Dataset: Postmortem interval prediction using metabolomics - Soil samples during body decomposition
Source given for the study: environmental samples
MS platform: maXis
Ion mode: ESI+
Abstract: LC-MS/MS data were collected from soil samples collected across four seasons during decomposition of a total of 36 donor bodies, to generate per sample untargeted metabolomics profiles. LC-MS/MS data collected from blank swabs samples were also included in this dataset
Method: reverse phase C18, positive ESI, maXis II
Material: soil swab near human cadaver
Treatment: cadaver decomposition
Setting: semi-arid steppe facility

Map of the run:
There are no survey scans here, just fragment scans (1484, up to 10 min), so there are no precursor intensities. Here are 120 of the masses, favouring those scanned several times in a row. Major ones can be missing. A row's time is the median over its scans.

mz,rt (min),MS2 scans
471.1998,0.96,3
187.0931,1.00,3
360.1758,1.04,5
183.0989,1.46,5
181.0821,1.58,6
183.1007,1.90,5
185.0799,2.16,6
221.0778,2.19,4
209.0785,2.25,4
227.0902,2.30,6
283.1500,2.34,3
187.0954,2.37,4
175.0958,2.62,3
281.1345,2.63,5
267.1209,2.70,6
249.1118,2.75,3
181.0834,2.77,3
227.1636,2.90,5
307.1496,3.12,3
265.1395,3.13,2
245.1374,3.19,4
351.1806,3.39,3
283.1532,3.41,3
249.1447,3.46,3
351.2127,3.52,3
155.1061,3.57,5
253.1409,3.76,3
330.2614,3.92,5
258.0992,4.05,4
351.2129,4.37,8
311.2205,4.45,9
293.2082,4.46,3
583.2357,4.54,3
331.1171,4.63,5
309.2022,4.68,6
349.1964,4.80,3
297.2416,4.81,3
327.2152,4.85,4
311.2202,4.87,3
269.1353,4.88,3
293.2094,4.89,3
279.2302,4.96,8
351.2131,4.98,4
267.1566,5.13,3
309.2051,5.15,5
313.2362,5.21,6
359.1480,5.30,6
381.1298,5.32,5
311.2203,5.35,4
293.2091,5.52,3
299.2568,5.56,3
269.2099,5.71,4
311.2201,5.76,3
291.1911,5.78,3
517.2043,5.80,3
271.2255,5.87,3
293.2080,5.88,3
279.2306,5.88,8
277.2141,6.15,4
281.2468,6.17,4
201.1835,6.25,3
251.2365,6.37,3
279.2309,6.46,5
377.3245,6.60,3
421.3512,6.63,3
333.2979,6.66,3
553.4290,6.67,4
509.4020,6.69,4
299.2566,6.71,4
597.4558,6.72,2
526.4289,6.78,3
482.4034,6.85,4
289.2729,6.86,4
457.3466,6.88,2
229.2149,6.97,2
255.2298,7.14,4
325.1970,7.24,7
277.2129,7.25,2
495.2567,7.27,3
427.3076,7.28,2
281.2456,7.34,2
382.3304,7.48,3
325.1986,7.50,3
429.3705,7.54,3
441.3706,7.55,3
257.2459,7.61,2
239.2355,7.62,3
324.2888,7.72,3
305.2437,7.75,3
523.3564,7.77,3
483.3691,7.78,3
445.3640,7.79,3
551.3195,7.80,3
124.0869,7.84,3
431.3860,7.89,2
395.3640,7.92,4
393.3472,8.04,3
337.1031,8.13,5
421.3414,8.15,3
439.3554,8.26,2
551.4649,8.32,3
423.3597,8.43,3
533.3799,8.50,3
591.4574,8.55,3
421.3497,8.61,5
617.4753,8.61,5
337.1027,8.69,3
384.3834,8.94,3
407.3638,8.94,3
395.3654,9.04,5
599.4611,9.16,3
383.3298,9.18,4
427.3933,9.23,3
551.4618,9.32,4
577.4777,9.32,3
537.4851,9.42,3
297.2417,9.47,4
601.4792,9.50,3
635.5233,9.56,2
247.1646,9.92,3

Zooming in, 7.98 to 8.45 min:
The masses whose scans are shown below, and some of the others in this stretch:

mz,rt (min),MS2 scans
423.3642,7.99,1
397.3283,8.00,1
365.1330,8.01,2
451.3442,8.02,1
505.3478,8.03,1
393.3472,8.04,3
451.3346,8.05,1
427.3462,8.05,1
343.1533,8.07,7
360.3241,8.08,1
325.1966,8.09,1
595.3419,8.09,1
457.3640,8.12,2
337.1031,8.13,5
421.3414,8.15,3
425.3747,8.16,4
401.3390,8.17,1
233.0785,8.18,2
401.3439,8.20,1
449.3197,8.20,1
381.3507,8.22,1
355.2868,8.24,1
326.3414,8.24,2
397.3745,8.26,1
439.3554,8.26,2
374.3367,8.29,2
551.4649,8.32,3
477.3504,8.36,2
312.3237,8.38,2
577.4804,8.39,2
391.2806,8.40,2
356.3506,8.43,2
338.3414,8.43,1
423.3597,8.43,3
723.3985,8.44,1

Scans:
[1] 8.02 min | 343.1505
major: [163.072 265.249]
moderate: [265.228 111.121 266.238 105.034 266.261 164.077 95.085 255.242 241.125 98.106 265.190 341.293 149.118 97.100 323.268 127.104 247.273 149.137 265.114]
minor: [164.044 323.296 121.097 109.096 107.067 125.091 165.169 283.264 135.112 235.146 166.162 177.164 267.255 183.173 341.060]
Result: Best ion formula, uncertain: C20H23O5+. A better scan would help confirm this. Much of the strong signal is not assigned to this ion.

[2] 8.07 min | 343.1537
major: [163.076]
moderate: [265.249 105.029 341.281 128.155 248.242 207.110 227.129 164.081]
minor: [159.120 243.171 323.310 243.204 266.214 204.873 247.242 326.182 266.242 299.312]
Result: Likely Di(propylene glycol) dibenzoate, CC(COCC(C)OC(=O)c1ccccc1)OC(=O)c1ccccc1 (C20H22O5, [M+H]+).

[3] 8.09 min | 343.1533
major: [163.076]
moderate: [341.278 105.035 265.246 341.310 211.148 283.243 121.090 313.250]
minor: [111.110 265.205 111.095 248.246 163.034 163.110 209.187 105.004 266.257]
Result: Likely Di(propylene glycol) dibenzoate, CC(COCC(C)OC(=O)c1ccccc1)OC(=O)c1ccccc1 (C20H22O5, [M+H]+).
Ranked candidates for C20H22O5 [M+H]+: Di(propylene glycol) dibenzoate, CC(COCC(C)OC(=O)c1ccccc1)OC(=O)c1ccccc1, p=0.81 | none of these, p=0.19
Peak formulas, by exact mass: 105.035 = C7H5O+ benzoyl | 163.076 = C10H11O2+ (*CC(C)OC(=O)c1ccccc1) | 163.110 = C11H15O+ | 211.148 = C16H19+

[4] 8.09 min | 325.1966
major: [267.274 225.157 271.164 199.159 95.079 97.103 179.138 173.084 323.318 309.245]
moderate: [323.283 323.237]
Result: Losses from the precursor: 3 H2O to 271.164, C6H10O4 to 179.138. Formula: undetermined. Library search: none.

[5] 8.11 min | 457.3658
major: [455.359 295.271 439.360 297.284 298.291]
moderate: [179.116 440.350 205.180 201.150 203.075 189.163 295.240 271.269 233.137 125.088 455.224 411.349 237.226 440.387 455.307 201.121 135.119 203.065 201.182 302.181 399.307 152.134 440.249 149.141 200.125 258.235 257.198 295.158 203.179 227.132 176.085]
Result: Losses from the precursor: H2O to 439.360. By mass alone: 149.141 C5H17N4O+. Formula: undetermined. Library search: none.

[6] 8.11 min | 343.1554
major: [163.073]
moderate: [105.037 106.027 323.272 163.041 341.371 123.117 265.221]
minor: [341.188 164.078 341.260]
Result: The ion is C20H23O5+. A better scan would help confirm this. Much of the strong signal is not assigned to this ion.

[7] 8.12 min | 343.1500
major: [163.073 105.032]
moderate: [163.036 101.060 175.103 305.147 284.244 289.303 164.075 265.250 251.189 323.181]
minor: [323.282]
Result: [M+H]+ of C20H22O5; best candidate, uncertain: Di(propylene glycol) dibenzoate, CC(COCC(C)OC(=O)c1ccccc1)OC(=O)c1ccccc1. Much of the strong signal is not assigned to this ion.

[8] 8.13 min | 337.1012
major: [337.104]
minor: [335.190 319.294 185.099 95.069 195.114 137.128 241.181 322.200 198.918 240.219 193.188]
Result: Best ion formula, uncertain: C18H18NaO5+. This ion alone may not settle the call.

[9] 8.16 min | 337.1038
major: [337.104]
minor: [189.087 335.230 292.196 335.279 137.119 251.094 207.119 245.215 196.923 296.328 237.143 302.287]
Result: Best ion formula, uncertain: C18H18NaO5+. This ion alone may not settle the call.

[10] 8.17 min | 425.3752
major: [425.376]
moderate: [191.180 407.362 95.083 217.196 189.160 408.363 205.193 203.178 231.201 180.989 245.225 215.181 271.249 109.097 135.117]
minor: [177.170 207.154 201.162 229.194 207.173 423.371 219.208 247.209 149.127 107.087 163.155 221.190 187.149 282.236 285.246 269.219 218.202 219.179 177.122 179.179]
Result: The ion is C30H49O+.

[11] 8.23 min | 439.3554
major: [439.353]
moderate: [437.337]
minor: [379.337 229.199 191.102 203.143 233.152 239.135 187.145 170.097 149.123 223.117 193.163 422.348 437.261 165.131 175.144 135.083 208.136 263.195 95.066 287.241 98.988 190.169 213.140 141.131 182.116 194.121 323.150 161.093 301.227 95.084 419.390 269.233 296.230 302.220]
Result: Best ion formula, uncertain: C30H47O2+.

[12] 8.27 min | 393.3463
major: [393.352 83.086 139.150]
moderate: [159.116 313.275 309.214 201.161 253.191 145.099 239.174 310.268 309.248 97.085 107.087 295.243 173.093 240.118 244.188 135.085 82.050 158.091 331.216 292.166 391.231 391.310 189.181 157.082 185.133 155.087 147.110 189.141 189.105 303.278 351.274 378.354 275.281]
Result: By mass alone: 139.150 C10H19+, 107.087 C8H11+, 83.086 C6H11+. Formula candidates: C24H45N2O2+, score 0.28. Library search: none.

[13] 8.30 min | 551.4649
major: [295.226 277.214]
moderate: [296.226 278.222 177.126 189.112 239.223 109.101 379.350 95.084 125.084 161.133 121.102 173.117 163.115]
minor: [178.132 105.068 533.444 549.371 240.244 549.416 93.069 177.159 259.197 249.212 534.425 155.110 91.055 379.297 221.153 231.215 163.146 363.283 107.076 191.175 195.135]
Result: Best ion formula, uncertain: C34H63O5+.
Peak formulas, by exact mass: 91.055 = C7H7+ | 93.069 = C7H9+ | 95.084 = C7H11+ | 105.068 = C8H9+ | 109.101 = C8H13+ | 121.102 = C9H13+ | 161.133 = C12H17+ | 173.117 = C9H17O3+ | 177.126 = C12H17O+ | 189.112 = C9H17O4+ | 221.153 = C14H21O2+ | 277.214 = C18H29O2+ | 295.226 = C18H31O3+

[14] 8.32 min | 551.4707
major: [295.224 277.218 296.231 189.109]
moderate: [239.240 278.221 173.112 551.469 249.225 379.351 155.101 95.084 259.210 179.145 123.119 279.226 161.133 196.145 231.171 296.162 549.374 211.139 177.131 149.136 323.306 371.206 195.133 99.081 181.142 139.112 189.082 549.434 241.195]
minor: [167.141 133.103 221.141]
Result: Ion C34H63O5+, likely [M+H]+ of C34H62O5; structure open.
Peak formulas, by exact mass: 95.084 = C7H11+ | 99.081 = C6H11O+ | 123.119 = C9H15+ | 139.112 = C9H15O+ | 161.133 = C12H17+ | 167.141 = C11H19O+ | 179.145 = C12H19O+ | 241.195 = C18H25+ | 277.218 = C18H29O2+ | 295.224 = C18H31O3+ | 551.469 = C34H63O5+ precursor

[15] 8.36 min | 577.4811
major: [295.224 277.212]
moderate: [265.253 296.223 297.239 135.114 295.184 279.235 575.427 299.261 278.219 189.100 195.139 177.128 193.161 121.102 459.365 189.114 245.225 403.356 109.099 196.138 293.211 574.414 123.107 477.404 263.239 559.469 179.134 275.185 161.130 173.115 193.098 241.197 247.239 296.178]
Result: Best ion formula, uncertain: C36H65O5+.
Peak formulas, by exact mass: 109.099 = C8H13+ | 121.102 = C9H13+ | 177.128 = C12H17O+ | 189.114 = C9H17O4+ | 193.161 = C13H21O+ | 195.139 = C12H19O2+ | 241.197 = C18H25+ | 245.225 = C18H29+ | 247.239 = C18H31+ | 263.239 = C18H31O+ | 265.253 = C18H33O+ | 275.185 = C14H27O5+ | 279.235 = C18H31O2+ | 293.211 = C18H29O3+ | 295.224 = C18H31O3+ | 297.239 = C18H33O3+ | 299.261 = C18H35O3+ | 403.356 = C27H47O2+ | 477.404 = C34H53O+ | 559.469 = C36H63O4+ (H2O lost)

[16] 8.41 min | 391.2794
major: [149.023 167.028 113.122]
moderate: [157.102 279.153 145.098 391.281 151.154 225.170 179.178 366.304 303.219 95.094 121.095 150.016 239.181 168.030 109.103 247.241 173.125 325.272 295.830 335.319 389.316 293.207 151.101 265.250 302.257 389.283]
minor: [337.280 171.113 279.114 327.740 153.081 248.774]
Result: Best ion formula, uncertain: C24H39O4+. A better scan would help confirm this. Much of the strong signal is not assigned to this ion.

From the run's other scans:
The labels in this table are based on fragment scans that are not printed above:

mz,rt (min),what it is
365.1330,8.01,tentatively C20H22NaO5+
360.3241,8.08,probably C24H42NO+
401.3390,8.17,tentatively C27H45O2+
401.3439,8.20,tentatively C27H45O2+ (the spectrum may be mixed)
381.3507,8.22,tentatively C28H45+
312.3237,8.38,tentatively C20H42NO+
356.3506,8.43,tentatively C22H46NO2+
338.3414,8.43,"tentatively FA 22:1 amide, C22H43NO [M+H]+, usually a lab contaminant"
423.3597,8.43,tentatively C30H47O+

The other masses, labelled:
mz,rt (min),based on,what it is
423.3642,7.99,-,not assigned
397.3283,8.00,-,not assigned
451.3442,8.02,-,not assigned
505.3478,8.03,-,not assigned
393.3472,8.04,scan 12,not assigned
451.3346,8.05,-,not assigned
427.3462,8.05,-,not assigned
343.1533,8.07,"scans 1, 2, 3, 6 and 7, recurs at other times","likely Di(propylene glycol) dibenzoate, C20H22O5 [M+H]+, usually a lab contaminant (perhaps background, or a peak's tail)"
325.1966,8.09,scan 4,not assigned
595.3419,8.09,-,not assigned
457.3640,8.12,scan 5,not assigned
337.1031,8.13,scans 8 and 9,tentatively C18H18NaO5+
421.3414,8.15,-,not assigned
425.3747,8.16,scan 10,probably C30H49O+
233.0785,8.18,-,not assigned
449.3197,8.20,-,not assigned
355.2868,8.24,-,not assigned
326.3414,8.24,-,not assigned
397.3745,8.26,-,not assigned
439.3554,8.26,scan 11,tentatively C30H47O2+
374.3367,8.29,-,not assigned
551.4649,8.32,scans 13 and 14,probably C34H62O5 [M+H]+
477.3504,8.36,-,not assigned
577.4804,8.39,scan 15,tentatively C36H65O5+
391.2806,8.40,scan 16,tentatively C24H39O4+ (the spectrum may be mixed)
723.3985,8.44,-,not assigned